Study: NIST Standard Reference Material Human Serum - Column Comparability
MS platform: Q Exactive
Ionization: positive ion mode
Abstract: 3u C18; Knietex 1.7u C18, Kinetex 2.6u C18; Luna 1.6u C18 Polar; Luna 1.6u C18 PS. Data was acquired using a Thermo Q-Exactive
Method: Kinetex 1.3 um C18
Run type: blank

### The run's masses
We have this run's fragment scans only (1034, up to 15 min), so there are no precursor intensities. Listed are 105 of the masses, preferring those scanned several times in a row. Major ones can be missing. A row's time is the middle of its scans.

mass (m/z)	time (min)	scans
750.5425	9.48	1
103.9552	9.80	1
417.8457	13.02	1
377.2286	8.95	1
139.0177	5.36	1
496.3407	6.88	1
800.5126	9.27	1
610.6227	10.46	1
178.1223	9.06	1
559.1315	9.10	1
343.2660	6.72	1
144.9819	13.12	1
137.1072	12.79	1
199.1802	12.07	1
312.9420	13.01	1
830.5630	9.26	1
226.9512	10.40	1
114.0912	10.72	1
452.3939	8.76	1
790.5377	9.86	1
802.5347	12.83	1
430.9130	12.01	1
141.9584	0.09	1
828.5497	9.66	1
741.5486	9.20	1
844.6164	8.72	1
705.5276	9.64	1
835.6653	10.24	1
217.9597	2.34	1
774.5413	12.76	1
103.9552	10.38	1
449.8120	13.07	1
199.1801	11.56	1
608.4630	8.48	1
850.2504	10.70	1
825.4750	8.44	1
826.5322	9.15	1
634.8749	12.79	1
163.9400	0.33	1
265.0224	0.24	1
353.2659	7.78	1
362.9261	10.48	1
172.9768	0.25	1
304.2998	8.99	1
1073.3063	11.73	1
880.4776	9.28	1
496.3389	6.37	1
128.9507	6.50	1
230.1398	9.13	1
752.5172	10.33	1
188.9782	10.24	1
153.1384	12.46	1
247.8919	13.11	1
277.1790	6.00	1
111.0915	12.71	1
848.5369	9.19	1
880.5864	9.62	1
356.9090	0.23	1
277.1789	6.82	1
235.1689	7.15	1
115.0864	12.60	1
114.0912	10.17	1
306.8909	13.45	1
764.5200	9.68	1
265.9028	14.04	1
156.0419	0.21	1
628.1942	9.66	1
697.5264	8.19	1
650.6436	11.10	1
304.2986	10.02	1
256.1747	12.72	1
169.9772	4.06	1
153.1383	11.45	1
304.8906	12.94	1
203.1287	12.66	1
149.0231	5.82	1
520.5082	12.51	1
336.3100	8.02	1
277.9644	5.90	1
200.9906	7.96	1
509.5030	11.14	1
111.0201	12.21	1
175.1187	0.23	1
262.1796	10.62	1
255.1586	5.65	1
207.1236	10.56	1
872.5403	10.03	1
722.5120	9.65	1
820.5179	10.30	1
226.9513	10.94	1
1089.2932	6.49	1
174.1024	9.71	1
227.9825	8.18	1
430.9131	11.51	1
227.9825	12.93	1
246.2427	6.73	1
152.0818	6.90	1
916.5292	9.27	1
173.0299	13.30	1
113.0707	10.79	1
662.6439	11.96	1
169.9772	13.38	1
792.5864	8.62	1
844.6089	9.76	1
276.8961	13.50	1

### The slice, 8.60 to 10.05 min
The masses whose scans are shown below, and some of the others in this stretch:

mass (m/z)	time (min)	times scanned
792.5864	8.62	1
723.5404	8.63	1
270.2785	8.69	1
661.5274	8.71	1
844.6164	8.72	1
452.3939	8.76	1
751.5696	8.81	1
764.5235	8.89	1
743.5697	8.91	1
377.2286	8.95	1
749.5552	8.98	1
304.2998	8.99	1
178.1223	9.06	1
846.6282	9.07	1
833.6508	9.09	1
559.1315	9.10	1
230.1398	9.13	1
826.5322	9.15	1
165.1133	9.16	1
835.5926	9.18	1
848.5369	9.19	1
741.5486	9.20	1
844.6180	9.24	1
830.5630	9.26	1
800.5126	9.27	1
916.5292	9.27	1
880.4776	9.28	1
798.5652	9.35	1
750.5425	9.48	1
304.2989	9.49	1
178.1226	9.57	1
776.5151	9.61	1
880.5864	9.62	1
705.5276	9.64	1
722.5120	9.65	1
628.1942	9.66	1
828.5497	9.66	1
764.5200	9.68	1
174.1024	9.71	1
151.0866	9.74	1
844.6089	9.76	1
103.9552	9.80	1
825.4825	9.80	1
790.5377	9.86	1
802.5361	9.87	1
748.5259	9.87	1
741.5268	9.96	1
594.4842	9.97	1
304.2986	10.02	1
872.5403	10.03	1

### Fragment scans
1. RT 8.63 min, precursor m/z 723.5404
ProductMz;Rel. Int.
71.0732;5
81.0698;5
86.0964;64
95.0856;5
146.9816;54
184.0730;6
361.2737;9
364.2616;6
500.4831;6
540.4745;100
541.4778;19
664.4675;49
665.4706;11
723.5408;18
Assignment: C39H77N2NaO6P+; most likely C39H77N2O6P as [M+Na]+. No structure assigned. Class: Sphingolipids.
Peak assignments:
- 723.5408: C39H77N2NaO6P+ (precursor)
- 664.4675: C36H68NNaO6P+ loss of C3H9N
- 500.4831: C34H62NO+
- 146.9816: C2H5NaO4P+
- 95.0856: C7H11+
- 86.0964: C5H12N+
- 81.0698: C6H9+

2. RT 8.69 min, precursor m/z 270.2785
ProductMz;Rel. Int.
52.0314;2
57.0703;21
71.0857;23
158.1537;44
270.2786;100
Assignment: C17H36NO+; most likely C17H35NO as [M+H]+. No structure assigned.
Possible structures for C17H35NO [M+H]+ (probability):
- N,N-bis(2-ethylhexyl)formamide, CCCCC(CC)CN(C=O)CC(CC)CCCC (28%)
- N,N-dioctylformamide, CCCCCCCCN(C=O)CCCCCCCC (6%)
- N-octylnonanamide, CCCCCCCCNC(=O)CCCCCCCC (4%)
- other (62%)
Peak assignments:
- 270.2786: C17H36NO+ (precursor)
- 158.1537: C9H20NO+
- 71.0857: C5H11+
- 57.0703: C4H9+

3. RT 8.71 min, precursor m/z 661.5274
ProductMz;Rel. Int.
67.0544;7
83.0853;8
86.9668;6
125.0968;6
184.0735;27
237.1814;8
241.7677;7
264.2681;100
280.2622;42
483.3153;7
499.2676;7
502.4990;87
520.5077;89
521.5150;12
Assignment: The ion is C36H74N2O6P+. Class: Organic phosphoric acids and derivatives.
Peak assignments:
- 520.5077: C34H66NO2+
- 502.4990: C34H64NO+
- 280.2622: C18H34NO+
- 264.2681: C18H34N+
- 184.0735: C5H15NO4P+
- 125.0968: C8H13O+
- 83.0853: C6H11+
- 67.0544: C5H7+

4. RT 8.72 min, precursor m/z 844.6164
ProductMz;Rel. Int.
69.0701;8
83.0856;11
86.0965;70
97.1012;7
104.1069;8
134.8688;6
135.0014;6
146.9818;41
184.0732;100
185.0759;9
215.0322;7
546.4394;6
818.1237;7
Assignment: The ion is C48H88NNaO7P+. Class: Glycerophospholipids. Another ion of the same compound would help confirm this.
Peak assignments:
- 146.9818: C2H5NaO4P+
- 104.1069: C5H14NO+
- 97.1012: C7H13+
- 86.0965: C5H12N+
- 83.0856: C6H11+
- 69.0701: C5H9+

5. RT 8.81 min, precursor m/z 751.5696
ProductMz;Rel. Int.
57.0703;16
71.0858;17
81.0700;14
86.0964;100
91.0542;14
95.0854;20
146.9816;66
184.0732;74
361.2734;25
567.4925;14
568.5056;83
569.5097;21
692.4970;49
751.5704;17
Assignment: Lipid SM 36:2;O2 (C41H81N2O6P, [M+Na]+); chains and positions are not fixed.
Peak assignments:
- 751.5704: C41H81N2NaO6P+ (precursor)
- 692.4970: C38H72NNaO6P+ loss of C3H9N
- 146.9816: C2H5NaO4P+
- 95.0854: C7H11+
- 91.0542: C7H7+
- 86.0964: C5H12N+
- 81.0700: C6H9+
- 71.0858: C5H11+
- 57.0703: C4H9+

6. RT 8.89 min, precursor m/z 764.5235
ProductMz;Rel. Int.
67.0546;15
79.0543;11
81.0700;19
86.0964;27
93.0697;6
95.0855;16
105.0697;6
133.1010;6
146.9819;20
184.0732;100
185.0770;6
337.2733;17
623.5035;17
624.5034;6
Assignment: The ion is C43H75NO8P+. Class: Glycerophospholipids.
Peak assignments:
- 623.5035: C41H67O4+
- 337.2733: C21H37O3+
- 184.0732: C5H15NO4P+
- 133.1010: C10H13+
- 105.0697: C8H9+
- 95.0855: C7H11+
- 93.0697: C7H9+
- 86.0964: C5H12N+
- 81.0700: C6H9+
- 79.0543: C6H7+
- 67.0546: C5H7+

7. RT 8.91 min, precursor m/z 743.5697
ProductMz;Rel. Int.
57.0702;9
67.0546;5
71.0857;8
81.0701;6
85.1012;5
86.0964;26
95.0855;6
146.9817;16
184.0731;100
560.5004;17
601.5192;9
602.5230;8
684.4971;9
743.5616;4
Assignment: The ion is C39H81N2NaO7P+.
Peak assignments:
- 743.5616: C39H81N2NaO7P+ (precursor)
- 684.4971: C36H72NNaO7P+ loss of C3H9N
- 146.9817: C2H5NaO4P+
- 95.0855: C7H11+
- 86.0964: C5H12N+
- 85.1012: C6H13+
- 81.0701: C6H9+
- 71.0857: C5H11+
- 67.0546: C5H7+
- 57.0702: C4H9+

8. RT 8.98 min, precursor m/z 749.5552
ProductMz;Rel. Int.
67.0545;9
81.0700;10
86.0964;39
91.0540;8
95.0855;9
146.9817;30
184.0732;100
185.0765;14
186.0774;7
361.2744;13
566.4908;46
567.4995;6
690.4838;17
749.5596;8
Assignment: The ion is C41H79N2NaO6P+. Class: Sphingolipids.
Peak assignments:
- 749.5596: C41H79N2NaO6P+ (precursor)
- 690.4838: C38H70NNaO6P+ loss of C3H9N
- 146.9817: C2H5NaO4P+
- 95.0855: C7H11+
- 91.0540: C7H7+
- 86.0964: C5H12N+
- 81.0700: C6H9+
- 67.0545: C5H7+

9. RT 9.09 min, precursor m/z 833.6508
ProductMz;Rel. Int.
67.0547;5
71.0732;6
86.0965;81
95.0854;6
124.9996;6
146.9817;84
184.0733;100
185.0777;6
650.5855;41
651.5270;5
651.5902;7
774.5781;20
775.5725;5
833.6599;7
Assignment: The ion is C47H91N2NaO6P+. Class: Sphingolipids.
Peak assignments:
- 833.6599: C47H91N2NaO6P+ (precursor)
- 775.5725: C43H81N2NaO6P+ loss of C4H10
- 774.5781: C44H82NNaO6P+ loss of C3H9N
- 146.9817: C2H5NaO4P+
- 95.0854: C7H11+
- 86.0965: C5H12N+
- 67.0547: C5H7+

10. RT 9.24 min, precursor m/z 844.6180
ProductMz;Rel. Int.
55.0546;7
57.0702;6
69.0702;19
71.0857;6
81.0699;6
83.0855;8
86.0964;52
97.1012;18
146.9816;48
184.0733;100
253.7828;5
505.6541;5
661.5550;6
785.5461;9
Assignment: The ion is C48H88NNaO7P+. Class: Glycerophospholipids. Another ion of the same compound would help confirm this.
Peak assignments:
- 785.5461: C45H79NaO7P+ loss of C3H9N
- 146.9816: C2H5NaO4P+
- 97.1012: C7H13+
- 86.0964: C5H12N+
- 83.0855: C6H11+
- 81.0699: C6H9+
- 71.0857: C5H11+
- 69.0702: C5H9+
- 57.0702: C4H9+
- 55.0546: C4H7+

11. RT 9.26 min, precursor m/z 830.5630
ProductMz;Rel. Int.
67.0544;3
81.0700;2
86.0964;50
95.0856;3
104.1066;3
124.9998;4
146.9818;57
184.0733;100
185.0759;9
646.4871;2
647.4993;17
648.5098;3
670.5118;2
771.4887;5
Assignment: The ion is C46H82NNaO8P+. Class: Glycerophospholipids.
Peak assignments:
- 771.4887: C43H73NaO8P+ loss of C3H9N
- 146.9818: C2H5NaO4P+
- 86.0964: C5H12N+

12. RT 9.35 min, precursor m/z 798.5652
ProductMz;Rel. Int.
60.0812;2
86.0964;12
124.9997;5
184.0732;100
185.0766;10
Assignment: Lipid PC 36:4;O (C44H80NO9P, [M+H]+); chains and positions are not fixed.
Peak assignments:
- 184.0732: C5H15NO4P+
- 124.9997: C2H6O4P+
- 86.0964: C5H12N+

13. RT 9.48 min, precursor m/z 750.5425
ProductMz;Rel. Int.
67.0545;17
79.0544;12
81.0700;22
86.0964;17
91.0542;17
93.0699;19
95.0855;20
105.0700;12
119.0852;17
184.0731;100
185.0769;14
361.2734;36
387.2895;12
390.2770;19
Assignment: The ion is C43H77NO7P+. Class: Glycerophospholipids.
Peak assignments:
- 387.2895: C25H39O3+
- 361.2734: C23H37O3+
- 184.0731: C5H15NO4P+
- 119.0852: C9H11+
- 105.0700: C8H9+
- 95.0855: C7H11+
- 93.0699: C7H9+
- 91.0542: C7H7+
- 86.0964: C5H12N+
- 81.0700: C6H9+
- 79.0544: C6H7+
- 67.0545: C5H7+

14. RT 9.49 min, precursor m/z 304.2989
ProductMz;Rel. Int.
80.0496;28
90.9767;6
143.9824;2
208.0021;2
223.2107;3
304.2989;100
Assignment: The ion is C21H38N+. Class: Pyridines and derivatives.
Peak assignments:
- 304.2989: C21H38N+ (precursor)
- 80.0496: C5H6N+

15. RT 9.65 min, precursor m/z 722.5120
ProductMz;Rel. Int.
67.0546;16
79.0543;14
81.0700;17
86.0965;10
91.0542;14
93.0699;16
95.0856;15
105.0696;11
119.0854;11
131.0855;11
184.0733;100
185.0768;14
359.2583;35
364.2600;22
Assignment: The ion is C41H73NO7P+. Class: Glycerophospholipids.
Peak assignments:
- 364.2600: C18H39NO4P+
- 359.2583: C23H35O3+
- 184.0733: C5H15NO4P+
- 131.0855: C10H11+
- 119.0854: C9H11+
- 105.0696: C8H9+
- 95.0856: C7H11+
- 93.0699: C7H9+
- 91.0542: C7H7+
- 86.0965: C5H12N+
- 81.0700: C6H9+
- 79.0543: C6H7+
- 67.0546: C5H7+

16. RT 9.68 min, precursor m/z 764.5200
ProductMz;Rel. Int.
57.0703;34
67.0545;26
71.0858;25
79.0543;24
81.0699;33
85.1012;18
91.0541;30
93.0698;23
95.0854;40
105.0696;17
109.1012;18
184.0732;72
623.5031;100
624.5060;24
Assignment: The ion is C43H75NO8P+. Class: Glycerophospholipids.
Peak assignments:
- 623.5031: C41H67O4+
- 184.0732: C5H15NO4P+
- 109.1012: C8H13+
- 105.0696: C8H9+
- 95.0854: C7H11+
- 93.0698: C7H9+
- 91.0541: C7H7+
- 85.1012: C6H13+
- 81.0699: C6H9+
- 79.0543: C6H7+
- 71.0858: C5H11+
- 67.0545: C5H7+
- 57.0703: C4H9+

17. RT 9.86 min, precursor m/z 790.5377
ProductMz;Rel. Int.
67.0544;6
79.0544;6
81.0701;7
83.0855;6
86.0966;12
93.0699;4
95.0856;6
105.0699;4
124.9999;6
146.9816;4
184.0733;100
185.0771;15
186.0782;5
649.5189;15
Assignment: The ion is C45H77NO8P+. Class: Glycerophospholipids.
Peak assignments:
- 649.5189: C43H69O4+
- 184.0733: C5H15NO4P+
- 124.9999: C2H6O4P+
- 105.0699: C8H9+
- 95.0856: C7H11+
- 93.0699: C7H9+
- 86.0966: C5H12N+
- 83.0855: C6H11+
- 81.0701: C6H9+
- 79.0544: C6H7+
- 67.0544: C5H7+

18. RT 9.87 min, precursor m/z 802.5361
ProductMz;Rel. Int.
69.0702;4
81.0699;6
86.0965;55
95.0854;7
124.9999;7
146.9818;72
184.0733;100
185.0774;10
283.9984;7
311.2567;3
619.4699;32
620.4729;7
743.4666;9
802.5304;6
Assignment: The ion is C44H78NNaO8P+. Class: Glycerophospholipids.
Peak assignments:
- 802.5304: C44H78NNaO8P+ (precursor)
- 146.9818: C2H5NaO4P+
- 95.0854: C7H11+
- 86.0965: C5H12N+
- 81.0699: C6H9+
- 69.0702: C5H9+

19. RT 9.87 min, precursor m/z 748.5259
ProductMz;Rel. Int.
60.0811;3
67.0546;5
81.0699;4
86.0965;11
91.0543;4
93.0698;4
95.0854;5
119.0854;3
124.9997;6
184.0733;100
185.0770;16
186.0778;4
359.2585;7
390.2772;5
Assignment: The ion is C43H75NO7P+. Class: Glycerophospholipids.
Peak assignments:
- 359.2585: C23H35O3+
- 184.0733: C5H15NO4P+
- 124.9997: C2H6O4P+
- 95.0854: C7H11+
- 93.0698: C7H9+
- 86.0965: C5H12N+
- 81.0699: C6H9+
- 67.0546: C5H7+

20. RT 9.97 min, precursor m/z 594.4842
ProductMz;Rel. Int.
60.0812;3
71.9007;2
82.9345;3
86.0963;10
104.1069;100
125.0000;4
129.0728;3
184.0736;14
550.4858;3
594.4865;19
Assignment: C32H69NO6P+; most likely C32H68NO6P as [M+H]+. No structure assigned. Class: Glycerophospholipids.
Peak assignments:
- 594.4865: C32H69NO6P+ (precursor)
- 184.0736: C5H15NO4P+
- 125.0000: C2H6O4P+
- 104.1069: C5H14NO+
- 86.0963: C5H12N+

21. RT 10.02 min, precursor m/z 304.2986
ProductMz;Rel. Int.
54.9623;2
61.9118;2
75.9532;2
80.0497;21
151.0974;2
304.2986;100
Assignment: The ion is C21H38N+.
Peak assignments:
- 304.2986: C21H38N+ (precursor)
- 80.0497: C5H6N+

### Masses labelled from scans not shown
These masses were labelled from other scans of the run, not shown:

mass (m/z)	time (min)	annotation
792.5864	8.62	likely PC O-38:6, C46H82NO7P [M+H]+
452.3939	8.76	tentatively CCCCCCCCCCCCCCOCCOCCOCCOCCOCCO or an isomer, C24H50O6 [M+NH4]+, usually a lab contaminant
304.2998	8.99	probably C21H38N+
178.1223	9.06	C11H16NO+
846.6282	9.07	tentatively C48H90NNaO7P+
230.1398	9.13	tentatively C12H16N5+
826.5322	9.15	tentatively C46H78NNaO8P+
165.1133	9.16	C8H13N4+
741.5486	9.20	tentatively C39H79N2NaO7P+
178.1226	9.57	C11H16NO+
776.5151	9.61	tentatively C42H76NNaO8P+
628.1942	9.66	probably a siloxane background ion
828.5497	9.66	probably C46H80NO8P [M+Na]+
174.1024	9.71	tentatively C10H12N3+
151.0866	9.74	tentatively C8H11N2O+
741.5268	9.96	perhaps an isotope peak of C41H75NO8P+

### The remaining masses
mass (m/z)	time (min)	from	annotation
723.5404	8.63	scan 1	probably C39H77N2O6P [M+Na]+
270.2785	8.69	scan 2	probably C17H35NO [M+H]+
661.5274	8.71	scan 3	C36H74N2O6P+
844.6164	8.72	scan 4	probably C48H88NNaO7P+
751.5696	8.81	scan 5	SM 36:2;O2, C41H81N2O6P [M+Na]+
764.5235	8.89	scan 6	C43H75NO8P+
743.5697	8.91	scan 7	C39H81N2NaO7P+
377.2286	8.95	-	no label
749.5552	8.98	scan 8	C41H79N2NaO6P+
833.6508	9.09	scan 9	C47H91N2NaO6P+
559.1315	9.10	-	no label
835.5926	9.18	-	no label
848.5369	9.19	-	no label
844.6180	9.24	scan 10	probably C48H88NNaO7P+
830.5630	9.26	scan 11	C46H82NNaO8P+
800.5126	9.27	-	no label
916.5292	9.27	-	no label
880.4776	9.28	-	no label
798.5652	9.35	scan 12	PC 36:4;O, C44H80NO9P [M+H]+
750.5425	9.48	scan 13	C43H77NO7P+
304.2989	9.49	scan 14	C21H38N+
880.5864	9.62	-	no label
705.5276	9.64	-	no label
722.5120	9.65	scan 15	C41H73NO7P+
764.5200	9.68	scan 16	C43H75NO8P+
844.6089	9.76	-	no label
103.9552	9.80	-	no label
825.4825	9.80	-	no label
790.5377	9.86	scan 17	C45H77NO8P+
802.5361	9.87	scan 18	C44H78NNaO8P+
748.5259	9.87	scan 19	C43H75NO7P+
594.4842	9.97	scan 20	probably C32H68NO6P [M+H]+
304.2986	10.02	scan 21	C21H38N+
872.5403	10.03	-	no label